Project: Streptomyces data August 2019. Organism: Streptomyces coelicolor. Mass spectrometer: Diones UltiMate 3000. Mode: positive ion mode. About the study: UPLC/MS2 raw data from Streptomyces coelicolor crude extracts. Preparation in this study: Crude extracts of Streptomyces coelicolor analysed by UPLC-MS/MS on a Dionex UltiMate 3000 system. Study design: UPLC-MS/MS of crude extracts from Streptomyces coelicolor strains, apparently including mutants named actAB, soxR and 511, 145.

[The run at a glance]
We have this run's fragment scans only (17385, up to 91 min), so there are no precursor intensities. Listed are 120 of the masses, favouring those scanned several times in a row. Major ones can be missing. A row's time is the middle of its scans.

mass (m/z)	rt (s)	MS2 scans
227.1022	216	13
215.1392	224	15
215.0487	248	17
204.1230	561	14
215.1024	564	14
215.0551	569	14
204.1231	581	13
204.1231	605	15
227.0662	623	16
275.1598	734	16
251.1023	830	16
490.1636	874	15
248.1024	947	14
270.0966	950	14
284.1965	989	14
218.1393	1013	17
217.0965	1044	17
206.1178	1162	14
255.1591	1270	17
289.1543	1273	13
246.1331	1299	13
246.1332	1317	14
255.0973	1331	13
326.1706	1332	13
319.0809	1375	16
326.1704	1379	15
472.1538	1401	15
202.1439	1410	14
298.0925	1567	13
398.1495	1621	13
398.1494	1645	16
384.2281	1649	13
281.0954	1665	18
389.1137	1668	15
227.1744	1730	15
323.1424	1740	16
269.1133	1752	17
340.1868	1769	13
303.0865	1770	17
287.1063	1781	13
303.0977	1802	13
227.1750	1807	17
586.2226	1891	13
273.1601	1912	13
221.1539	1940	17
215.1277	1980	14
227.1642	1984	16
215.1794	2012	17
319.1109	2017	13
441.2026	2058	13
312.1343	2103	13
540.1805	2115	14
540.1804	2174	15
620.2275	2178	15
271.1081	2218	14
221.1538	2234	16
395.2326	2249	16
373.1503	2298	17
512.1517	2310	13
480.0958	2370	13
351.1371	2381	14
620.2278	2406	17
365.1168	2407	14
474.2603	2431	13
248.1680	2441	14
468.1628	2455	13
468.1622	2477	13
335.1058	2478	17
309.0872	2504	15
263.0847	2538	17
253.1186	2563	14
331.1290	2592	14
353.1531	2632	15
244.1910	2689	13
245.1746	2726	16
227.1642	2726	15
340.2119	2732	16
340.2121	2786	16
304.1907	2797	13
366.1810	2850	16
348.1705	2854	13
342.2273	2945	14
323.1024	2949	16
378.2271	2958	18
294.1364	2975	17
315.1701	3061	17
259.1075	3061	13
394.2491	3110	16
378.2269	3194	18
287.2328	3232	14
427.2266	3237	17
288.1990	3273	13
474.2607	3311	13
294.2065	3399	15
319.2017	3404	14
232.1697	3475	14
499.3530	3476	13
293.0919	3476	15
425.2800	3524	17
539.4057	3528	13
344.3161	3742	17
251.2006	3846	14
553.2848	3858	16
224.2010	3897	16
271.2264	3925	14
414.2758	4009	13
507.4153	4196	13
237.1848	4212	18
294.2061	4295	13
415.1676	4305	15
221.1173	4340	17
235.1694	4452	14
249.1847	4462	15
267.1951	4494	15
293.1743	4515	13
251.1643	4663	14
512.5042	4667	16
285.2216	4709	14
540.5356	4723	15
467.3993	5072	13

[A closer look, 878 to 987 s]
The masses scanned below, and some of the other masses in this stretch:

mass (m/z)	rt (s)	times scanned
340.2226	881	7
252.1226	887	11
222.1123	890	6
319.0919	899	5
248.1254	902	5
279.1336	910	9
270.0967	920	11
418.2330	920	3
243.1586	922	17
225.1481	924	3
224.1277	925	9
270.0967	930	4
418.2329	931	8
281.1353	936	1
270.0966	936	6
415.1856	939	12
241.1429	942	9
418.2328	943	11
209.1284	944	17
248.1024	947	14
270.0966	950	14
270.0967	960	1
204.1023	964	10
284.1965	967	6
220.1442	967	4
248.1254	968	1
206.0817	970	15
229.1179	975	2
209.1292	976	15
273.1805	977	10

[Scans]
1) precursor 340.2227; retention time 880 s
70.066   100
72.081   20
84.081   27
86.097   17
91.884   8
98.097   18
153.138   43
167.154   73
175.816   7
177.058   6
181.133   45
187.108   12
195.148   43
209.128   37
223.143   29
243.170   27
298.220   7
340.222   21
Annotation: Likely formula C17H29N3O4 ([M+H]+, ion C17H30N3O4+).
Peak assignments: 70.066 = C4H8N+ | 72.081 = C4H10N+ | 84.081 = C5H10N+ | 86.097 = C5H12N+ | 98.097 = C6H12N+ | 153.138 = C9H17N2+ | 167.154 = C10H19N2+ | 181.133 = C10H17N2O+ | 187.108 = C8H15N2O3+ | 195.148 = C11H19N2O+ | 209.128 = C11H17N2O2+ | 223.143 = C12H19N2O2+ | 243.170 = C12H23N2O3+ (loss of C5H7NO) | 340.222 = precursor

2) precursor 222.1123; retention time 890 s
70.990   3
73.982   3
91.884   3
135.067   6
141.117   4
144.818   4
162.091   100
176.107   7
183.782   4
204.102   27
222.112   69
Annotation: Likely formula C12H15NO3 ([M+H]+, ion C12H16NO3+).
Peak assignments: 162.091 = C10H12NO+ (loss of C2H4O2) | 176.107 = C11H14NO+ (loss of CH2O2) | 204.102 = C12H14NO2+ (loss of H2O) | 222.112 = precursor

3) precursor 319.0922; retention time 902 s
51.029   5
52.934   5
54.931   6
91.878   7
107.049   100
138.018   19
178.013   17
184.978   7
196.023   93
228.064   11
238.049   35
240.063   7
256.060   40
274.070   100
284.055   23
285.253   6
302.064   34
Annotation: Likely formula C15H14N2O6 ([M+H]+, ion C15H15N2O6+).
Peak assignments: 107.049 = C7H7O+ | 138.018 = C6H4NO3+ | 196.023 = C8H6NO5+ | 228.064 = C13H10NO3+ (loss of C2H5NO3) | 238.049 = C14H8NO3+ | 240.063 = C14H10NO3+ (loss of CH5NO3) | 256.060 = C14H10NO4+ (loss of CH5NO2) | 274.070 = C14H12NO5+ (loss of CH3NO) | 284.055 = C15H10NO5+ (loss of H2O + NH3) | 302.064 = C15H12NO6+ (loss of NH3)

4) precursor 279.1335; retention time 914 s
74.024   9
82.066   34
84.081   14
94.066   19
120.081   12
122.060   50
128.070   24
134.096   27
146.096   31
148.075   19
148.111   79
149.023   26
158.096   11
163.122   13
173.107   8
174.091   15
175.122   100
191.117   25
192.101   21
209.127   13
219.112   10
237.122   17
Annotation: Ion formula probably C14H19N2O4+.
Peak assignments: 74.024 = C2H4NO2+ | 82.066 = C5H8N+ | 84.081 = C5H10N+ | 94.066 = C6H8N+ | 120.081 = C8H10N+ | 122.060 = C7H8NO+ | 128.070 = C6H10NO2+ | 134.096 = C9H12N+ | 146.096 = C10H12N+ | 148.075 = C9H10NO+ | 148.111 = C10H14N+ | 149.023 = C8H5O3+ | 158.096 = C11H12N+ | 163.122 = C10H15N2+ | 173.107 = C11H13N2+ | 174.091 = C11H12NO+ | 175.122 = C11H15N2+ | 191.117 = C11H15N2O+ (loss of C3H4O3) | 192.101 = C11H14NO2+ (loss of C3H5NO2) | 209.127 = C11H17N2O2+ (loss of C3H2O2) | 219.112 = C12H15N2O2+ (loss of C2H4O2) | 237.122 = C12H17N2O3+ (loss of C2H2O)

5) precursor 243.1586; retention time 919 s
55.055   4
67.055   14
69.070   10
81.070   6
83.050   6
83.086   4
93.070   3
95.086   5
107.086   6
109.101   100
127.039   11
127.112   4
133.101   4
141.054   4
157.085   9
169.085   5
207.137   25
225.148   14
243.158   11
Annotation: Likely formula C13H22O4 ([M+H]+, ion C13H23O4+).
Peak assignments: 67.055 = C5H7+ | 69.070 = C5H9+ | 81.070 = C6H9+ | 83.050 = C5H7O+ | 95.086 = C7H11+ | 107.086 = C8H11+ | 109.101 = C8H13+ | 127.039 = C6H7O3+ | 127.112 = C8H15O+ | 141.054 = C7H9O3+ | 157.085 = C8H13O3+ (loss of C5H10O) | 169.085 = C9H13O3+ (loss of C4H10O) | 207.137 = C13H19O2+ (loss of 2 H2O) | 225.148 = C13H21O3+ (loss of H2O) | 243.158 = precursor

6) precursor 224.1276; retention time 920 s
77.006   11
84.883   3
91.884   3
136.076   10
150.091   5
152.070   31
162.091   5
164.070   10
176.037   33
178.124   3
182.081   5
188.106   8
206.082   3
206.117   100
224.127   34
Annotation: Ion formula C12H18NO3+; adduct and structure open.
Peak assignments: 136.076 = C8H10NO+ (loss of C4H8O2) | 150.091 = C9H12NO+ (loss of C3H6O2) | 152.070 = C8H10NO2+ (loss of C4H8O) | 162.091 = C10H12NO+ (loss of C2H6O2) | 164.070 = C9H10NO2+ (loss of C3H8O) | 182.081 = C9H12NO3+ (loss of C3H6) | 188.106 = C12H14NO+ (loss of 2 H2O) | 206.117 = C12H16NO2+ (loss of H2O) | 224.127 = precursor

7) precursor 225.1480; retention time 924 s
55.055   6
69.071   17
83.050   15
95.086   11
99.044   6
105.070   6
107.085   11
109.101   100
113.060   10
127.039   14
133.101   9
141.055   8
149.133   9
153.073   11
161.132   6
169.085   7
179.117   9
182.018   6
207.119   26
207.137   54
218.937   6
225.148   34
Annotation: Ion formula C13H21O3+; adduct and structure open.
Peak assignments: 55.055 = C4H7+ | 69.071 = C5H9+ | 83.050 = C5H7O+ | 95.086 = C7H11+ | 99.044 = C5H7O2+ | 105.070 = C8H9+ | 107.085 = C8H11+ | 109.101 = C8H13+ | 113.060 = C6H9O2+ | 127.039 = C6H7O3+ (loss of C7H14) | 133.101 = C10H13+ (loss of C3H8O3) | 141.055 = C7H9O3+ (loss of C6H12) | 149.133 = C11H17+ (loss of C2H4O3) | 161.132 = C12H17+ (loss of CH2O2 + H2O) | 169.085 = C9H13O3+ (loss of C4H8) | 207.137 = C13H19O2+ (loss of H2O) | 225.148 = precursor

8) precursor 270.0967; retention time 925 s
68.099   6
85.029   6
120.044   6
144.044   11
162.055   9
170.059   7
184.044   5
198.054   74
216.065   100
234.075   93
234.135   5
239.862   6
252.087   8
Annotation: Likely formula C12H15NO6 ([M+H]+, ion C12H16NO6+). Class: Benzene and substituted derivatives.
Candidates for C12H15NO6 [M+H]+, with the chance of each: 2-(2,3,4,5-tetrahydroxypent-1-enylamino)benzoic acid, O=C(O)c1ccccc1NC=C(O)C(O)C(O)CO: 48% | 2-[(2,3,4-trihydroxyoxolan-2-yl)methylamino]benzoic acid, O=C(O)c1ccccc1NCC1(O)OCC(O)C1O: 13% | Nc1c(C(=O)O)cccc1C1OC(CO)C(O)C1O: 6% | O=C(O)c1ccccc1NC1OC(CO)C(O)C1O: 4% | 2-[(3,4,5-trihydroxyoxan-2-yl)amino]benzoic acid, O=C(O)c1ccccc1NC1OCC(O)C(O)C1O: 4% | none of these: 25%
Peak assignments: 85.029 = C4H5O2+ | 120.044 = C7H6NO+ | 144.044 = C9H6NO+ | 162.055 = C9H8NO2+ | 170.059 = C11H8NO+ | 198.054 = C12H8NO2+ | 216.065 = C12H10NO3+ (loss of 3 H2O) | 234.075 = C12H12NO4+ (loss of 2 H2O) | 252.087 = C12H14NO5+ (loss of H2O)

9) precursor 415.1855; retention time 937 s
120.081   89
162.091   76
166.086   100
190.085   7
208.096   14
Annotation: Ion formula C22H27N2O6+; adduct and structure open. Class: Carboxylic acids and derivatives.
Peak assignments: 120.081 = C8H10N+ | 162.091 = C10H12NO+ | 166.086 = C9H12NO2+ | 190.085 = C11H12NO2+ | 208.096 = C11H14NO3+

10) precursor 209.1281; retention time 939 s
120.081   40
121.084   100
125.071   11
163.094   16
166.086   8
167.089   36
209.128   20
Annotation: Ion formula probably C11H17N2O2+. Some main peaks are unassigned, so the spectrum may be mixed.

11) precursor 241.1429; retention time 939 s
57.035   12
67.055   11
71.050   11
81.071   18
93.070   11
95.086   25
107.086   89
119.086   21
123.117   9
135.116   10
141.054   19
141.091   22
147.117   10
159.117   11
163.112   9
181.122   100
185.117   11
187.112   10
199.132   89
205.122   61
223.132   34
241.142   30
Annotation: Likely formula C13H20O4 ([M+H]+, ion C13H21O4+).
Peak assignments: 57.035 = C3H5O+ | 67.055 = C5H7+ | 71.050 = C4H7O+ | 81.071 = C6H9+ | 93.070 = C7H9+ | 95.086 = C7H11+ | 107.086 = C8H11+ | 119.086 = C9H11+ | 123.117 = C9H15+ | 135.116 = C10H15+ | 141.054 = C7H9O3+ | 141.091 = C8H13O2+ | 147.117 = C11H15+ (loss of C2H6O4) | 159.117 = C12H15+ | 163.112 = C11H15O+ (loss of C2H6O3) | 181.122 = C11H17O2+ (loss of C2H4O2) | 185.117 = C10H17O3+ (loss of C3H4O) | 187.112 = C13H15O+ (loss of 3 H2O) | 199.132 = C11H19O3+ (loss of C2H2O) | 205.122 = C13H17O2+ (loss of 2 H2O) | 223.132 = C13H19O3+ (loss of H2O) | 241.142 = precursor

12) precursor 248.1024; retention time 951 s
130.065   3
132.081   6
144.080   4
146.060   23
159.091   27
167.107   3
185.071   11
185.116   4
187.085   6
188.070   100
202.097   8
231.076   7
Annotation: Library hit: NC(=O)NC(Cc1c[nH]c2ccccc12)C(=O)O; C12H13N3O3; [M+H]+.
Peak assignments: 130.065 = C9H8N+ indolylmethyl (quinolinium) | 132.081 = C9H10N+ (piece *Cc1c[nH]c2ccccc12) | 144.080 = C10H10N+ | 146.060 = C9H8NO+ | 159.091 = C10H11N2+ tryptophan immonium | 185.071 = C11H9N2O+ (loss of CH5NO2) | 187.085 = C11H11N2O+ (loss of CH3NO2) | 188.070 = C11H10NO2+ (piece *C(Cc1c[nH]c2ccccc12)C(=O)O) | 202.097 = C11H12N3O+ (loss of CH2O2) | 231.076 = C12H11N2O3+ (loss of NH3)

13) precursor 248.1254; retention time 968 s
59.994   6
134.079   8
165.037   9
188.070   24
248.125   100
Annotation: Ion formula C12H19NNaO3+; adduct and structure open. Another ion of the same compound would help confirm this.

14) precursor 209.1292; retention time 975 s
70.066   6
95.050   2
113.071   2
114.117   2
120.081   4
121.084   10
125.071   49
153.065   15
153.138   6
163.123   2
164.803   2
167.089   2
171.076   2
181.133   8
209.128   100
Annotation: Ion formula C11H17N2O2+; adduct and structure open.
Peak assignments: 70.066 = C4H8N+ | 95.050 = C6H7O+ | 113.071 = C5H9N2O+ (loss of C6H8O) | 120.081 = C8H10N+ (loss of C3H7NO2) | 125.071 = C6H9N2O+ (loss of C5H8O) | 153.065 = C7H9N2O2+ (loss of C4H8) | 153.138 = C9H17N2+ (loss of C2O2) | 163.123 = C10H15N2+ (loss of CH2O2) | 181.133 = C10H17N2O+ (loss of CO) | 209.128 = precursor

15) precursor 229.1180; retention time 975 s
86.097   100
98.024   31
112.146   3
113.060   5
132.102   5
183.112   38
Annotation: Likely formula C10H16N2O4 ([M+H]+, ion C10H17N2O4+). Class: Carboxylic acids and derivatives.
Candidates for C10H16N2O4 [M+H]+, with the chance of each: CC(C)CC(NC(=O)C=CC(N)=O)C(=O)O (in silico): 16% | CCC(C)C(NC(=O)C=CC(N)=O)C(=O)O (in silico): 5% | none of these: 79%
Peak assignments: 86.097 = C5H12N+ | 98.024 = C4H4NO2+ | 113.060 = C6H9O2+ | 132.102 = C6H14NO2+ (loss of C4H3NO2) | 183.112 = C9H15N2O2+ (loss of CH2O2)

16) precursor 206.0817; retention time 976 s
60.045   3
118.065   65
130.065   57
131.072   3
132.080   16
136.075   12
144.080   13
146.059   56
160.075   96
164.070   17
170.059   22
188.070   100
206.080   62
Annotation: Level 2: Indolelactic acid | C11H11NO3 | [M+H]+ | O=C(O)C(O)Cc1c[nH]c2ccccc12. Class: Indoles and derivatives.
Peak assignments: 118.065 = C8H8N+ (piece *c1c[nH]c2ccccc12) | 130.065 = C9H8N+ indolylmethyl (quinolinium) | 132.080 = C9H10N+ (piece *Cc1c[nH]c2ccccc12) | 144.080 = C10H10N+ (loss of CH2O3) | 146.059 = C9H8NO+ (loss of C2H4O2) | 160.075 = C10H10NO+ (loss of CH2O2) | 170.059 = C11H8NO+ (loss of 2 H2O) | 188.070 = C11H10NO2+ (loss of H2O) | 206.080 = precursor

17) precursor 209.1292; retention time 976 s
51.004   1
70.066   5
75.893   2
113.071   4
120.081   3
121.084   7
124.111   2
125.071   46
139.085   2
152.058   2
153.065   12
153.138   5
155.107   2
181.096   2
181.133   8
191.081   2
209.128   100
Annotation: Ion formula C11H17N2O2+; adduct and structure open.
Peak assignments: 70.066 = C4H8N+ | 113.071 = C5H9N2O+ (loss of C6H8O) | 120.081 = C8H10N+ (loss of C3H7NO2) | 124.111 = C8H14N+ (loss of C3H3NO2) | 125.071 = C6H9N2O+ (loss of C5H8O) | 153.065 = C7H9N2O2+ (loss of C4H8) | 153.138 = C9H17N2+ (loss of C2O2) | 181.096 = C9H13N2O2+ (loss of C2H4) | 181.133 = C10H17N2O+ (loss of CO) | 209.128 = precursor

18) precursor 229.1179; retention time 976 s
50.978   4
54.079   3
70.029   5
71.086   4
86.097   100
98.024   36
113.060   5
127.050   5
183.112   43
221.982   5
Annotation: Likely formula C10H16N2O4 ([M+H]+, ion C10H17N2O4+). Class: Carboxylic acids and derivatives.
Candidates for C10H16N2O4 [M+H]+, with the chance of each: CC(C)CC(NC(=O)C=CC(N)=O)C(=O)O (in silico): 16% | CCC(C)C(NC(=O)C=CC(N)=O)C(=O)O (in silico): 5% | none of these: 79%
Peak assignments: 70.029 = C3H4NO+ | 86.097 = C5H12N+ | 98.024 = C4H4NO2+ | 113.060 = C6H9O2+ | 127.050 = C5H7N2O2+ | 183.112 = C9H15N2O2+ (loss of CH2O2)

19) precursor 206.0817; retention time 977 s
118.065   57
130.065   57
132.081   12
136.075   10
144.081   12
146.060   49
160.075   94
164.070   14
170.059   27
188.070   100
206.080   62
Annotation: [M+H]+, C11H11NO3, O=C(O)C(O)Cc1c[nH]c2ccccc12, Indolelactic acid [level 2]. Belongs to Organoheterocyclic compounds / Indoles and derivatives.
Peak assignments: 118.065 = C8H8N+ (piece *c1c[nH]c2ccccc12) | 130.065 = C9H8N+ indolylmethyl (quinolinium) | 132.081 = C9H10N+ (piece *Cc1c[nH]c2ccccc12) | 144.081 = C10H10N+ (loss of CH2O3) | 146.060 = C9H8NO+ (loss of C2H4O2) | 160.075 = C10H10NO+ (loss of CH2O2) | 170.059 = C11H8NO+ (loss of 2 H2O) | 188.070 = C11H10NO2+ (loss of H2O) | 206.080 = precursor

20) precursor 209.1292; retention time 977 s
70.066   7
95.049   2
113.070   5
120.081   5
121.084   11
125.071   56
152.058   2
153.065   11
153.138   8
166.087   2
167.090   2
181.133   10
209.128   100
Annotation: Ion formula C11H17N2O2+; adduct and structure open.
Peak assignments: 70.066 = C4H8N+ | 113.070 = C5H9N2O+ (loss of C6H8O) | 120.081 = C8H10N+ (loss of C3H7NO2) | 125.071 = C6H9N2O+ (loss of C5H8O) | 153.065 = C7H9N2O2+ (loss of C4H8) | 153.138 = C9H17N2+ (loss of C2O2) | 181.133 = C10H17N2O+ (loss of CO) | 209.128 = precursor

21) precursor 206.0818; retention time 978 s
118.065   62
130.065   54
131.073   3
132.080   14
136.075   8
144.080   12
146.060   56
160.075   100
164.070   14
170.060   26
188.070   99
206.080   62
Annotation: Level 2: Indolelactic acid | C11H11NO3 | [M+H]+ | O=C(O)C(O)Cc1c[nH]c2ccccc12. Class: Organoheterocyclic compounds / Indoles and derivatives.
Peak assignments: 118.065 = C8H8N+ (piece *c1c[nH]c2ccccc12) | 130.065 = C9H8N+ indolylmethyl (quinolinium) | 132.080 = C9H10N+ (piece *Cc1c[nH]c2ccccc12) | 144.080 = C10H10N+ (loss of CH2O3) | 146.060 = C9H8NO+ (loss of C2H4O2) | 160.075 = C10H10NO+ (loss of CH2O2) | 170.060 = C11H8NO+ (loss of 2 H2O) | 188.070 = C11H10NO2+ (loss of H2O) | 206.080 = precursor

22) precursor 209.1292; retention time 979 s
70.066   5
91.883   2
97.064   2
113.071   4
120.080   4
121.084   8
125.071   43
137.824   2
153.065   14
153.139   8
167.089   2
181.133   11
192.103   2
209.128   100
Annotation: Ion formula C11H17N2O2+; adduct and structure open.
Peak assignments: 70.066 = C4H8N+ | 97.064 = C6H9O+ | 113.071 = C5H9N2O+ (loss of C6H8O) | 120.080 = C8H10N+ (loss of C3H7NO2) | 125.071 = C6H9N2O+ (loss of C5H8O) | 153.065 = C7H9N2O2+ (loss of C4H8) | 153.139 = C9H17N2+ (loss of C2O2) | 181.133 = C10H17N2O+ (loss of CO) | 209.128 = precursor

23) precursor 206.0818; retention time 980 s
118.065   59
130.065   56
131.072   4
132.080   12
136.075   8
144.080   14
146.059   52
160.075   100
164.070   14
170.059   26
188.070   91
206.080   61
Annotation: Neutral formula C11H11NO3 ([M+H]+); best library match Indolelactic acid, SMILES c1ccc2[nH]cc(CC(O)C(=O)O)c2c1. (Indoles and derivatives).
Peak assignments: 118.065 = C8H8N+ (piece *c1c[nH]c2ccccc12) | 130.065 = C9H8N+ indolylmethyl (quinolinium) | 132.080 = C9H10N+ (piece *Cc1c[nH]c2ccccc12) | 144.080 = C10H10N+ (loss of CH2O3) | 146.059 = C9H8NO+ (loss of C2H4O2) | 160.075 = C10H10NO+ (loss of CH2O2) | 170.059 = C11H8NO+ (loss of 2 H2O) | 188.070 = C11H10NO2+ (loss of H2O) | 206.080 = precursor

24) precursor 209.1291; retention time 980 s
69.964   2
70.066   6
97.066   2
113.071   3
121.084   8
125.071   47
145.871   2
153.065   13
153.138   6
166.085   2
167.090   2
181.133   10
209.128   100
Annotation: Ion formula C11H17N2O2+; adduct and structure open.
Peak assignments: 70.066 = C4H8N+ | 97.066 = C6H9O+ | 113.071 = C5H9N2O+ (loss of C6H8O) | 125.071 = C6H9N2O+ (loss of C5H8O) | 153.065 = C7H9N2O2+ (loss of C4H8) | 153.138 = C9H17N2+ (loss of C2O2) | 166.085 = C9H12NO2+ (loss of C2H5N) | 181.133 = C10H17N2O+ (loss of CO) | 209.128 = precursor

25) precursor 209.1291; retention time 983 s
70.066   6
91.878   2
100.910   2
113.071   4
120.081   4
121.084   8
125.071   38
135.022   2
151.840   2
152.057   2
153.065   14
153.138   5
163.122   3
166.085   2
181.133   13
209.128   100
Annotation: Ion formula C11H17N2O2+; adduct and structure open.
Peak assignments: 70.066 = C4H8N+ | 113.071 = C5H9N2O+ (loss of C6H8O) | 120.081 = C8H10N+ (loss of C3H7NO2) | 125.071 = C6H9N2O+ (loss of C5H8O) | 153.065 = C7H9N2O2+ (loss of C4H8) | 153.138 = C9H17N2+ (loss of C2O2) | 163.122 = C10H15N2+ (loss of CH2O2) | 166.085 = C9H12NO2+ (loss of C2H5N) | 181.133 = C10H17N2O+ (loss of CO) | 209.128 = precursor

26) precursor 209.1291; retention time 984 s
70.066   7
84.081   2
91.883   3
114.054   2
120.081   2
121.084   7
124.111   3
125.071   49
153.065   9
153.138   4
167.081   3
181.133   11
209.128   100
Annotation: Ion formula C11H17N2O2+; adduct and structure open.
Peak assignments: 70.066 = C4H8N+ | 84.081 = C5H10N+ | 120.081 = C8H10N+ (loss of C3H7NO2) | 124.111 = C8H14N+ (loss of C3H3NO2) | 125.071 = C6H9N2O+ (loss of C5H8O) | 153.065 = C7H9N2O2+ (loss of C4H8) | 153.138 = C9H17N2+ (loss of C2O2) | 167.081 = C8H11N2O2+ (loss of C3H6) | 181.133 = C10H17N2O+ (loss of CO) | 209.128 = precursor

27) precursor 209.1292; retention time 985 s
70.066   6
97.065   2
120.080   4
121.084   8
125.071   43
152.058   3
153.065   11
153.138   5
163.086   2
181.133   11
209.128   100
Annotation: Ion formula C11H17N2O2+; adduct and structure open.
Peak assignments: 70.066 = C4H8N+ | 97.065 = C6H9O+ | 120.080 = C8H10N+ (loss of C3H7NO2) | 125.071 = C6H9N2O+ (loss of C5H8O) | 153.065 = C7H9N2O2+ (loss of C4H8) | 153.138 = C9H17N2+ (loss of C2O2) | 163.086 = C9H11N2O+ (loss of C2H6O) | 181.133 = C10H17N2O+ (loss of CO) | 209.128 = precursor

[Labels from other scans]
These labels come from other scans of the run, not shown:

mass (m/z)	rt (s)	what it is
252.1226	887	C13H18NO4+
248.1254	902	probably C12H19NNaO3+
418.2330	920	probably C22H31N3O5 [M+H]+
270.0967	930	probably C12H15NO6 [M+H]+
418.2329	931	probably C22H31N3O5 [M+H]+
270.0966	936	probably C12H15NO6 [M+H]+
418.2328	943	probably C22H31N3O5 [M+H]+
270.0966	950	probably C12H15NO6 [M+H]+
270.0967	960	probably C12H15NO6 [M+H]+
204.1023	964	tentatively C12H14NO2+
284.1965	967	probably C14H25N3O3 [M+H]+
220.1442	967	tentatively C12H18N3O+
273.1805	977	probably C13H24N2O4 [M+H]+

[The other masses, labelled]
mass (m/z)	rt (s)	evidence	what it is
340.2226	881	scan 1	probably C17H29N3O4 [M+H]+
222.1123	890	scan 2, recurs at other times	probably C12H15NO3 [M+H]+ (perhaps background, or a peak's tail)
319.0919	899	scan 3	probably C15H14N2O6 [M+H]+
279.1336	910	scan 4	tentatively C14H19N2O4+
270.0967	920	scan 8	probably C12H15NO6 [M+H]+
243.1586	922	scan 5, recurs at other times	probably C13H22O4 [M+H]+ (perhaps background, or a peak's tail)
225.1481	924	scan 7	C13H21O3+
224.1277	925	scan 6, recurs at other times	C12H18NO3+ (perhaps background, or a peak's tail)
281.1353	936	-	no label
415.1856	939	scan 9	C22H27N2O6+
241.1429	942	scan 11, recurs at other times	probably C13H20O4 [M+H]+ (perhaps background, or a peak's tail)
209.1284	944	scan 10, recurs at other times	tentatively C11H17N2O2+ (the spectrum may be mixed) (perhaps background, or a peak's tail)
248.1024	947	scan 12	putatively NC(=O)NC(Cc1c[nH]c2ccccc12)C(=O)O, C12H13N3O3 [M+H]+
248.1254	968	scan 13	probably C12H19NNaO3+
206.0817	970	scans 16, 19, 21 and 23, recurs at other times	putatively Indolelactic acid, C11H11NO3 [M+H]+ (perhaps background, or a peak's tail)
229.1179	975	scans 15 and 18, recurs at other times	probably C10H16N2O4 [M+H]+ (perhaps background, or a peak's tail)
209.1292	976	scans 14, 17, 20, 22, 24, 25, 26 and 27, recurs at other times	C11H17N2O2+ (perhaps background, or a peak's tail)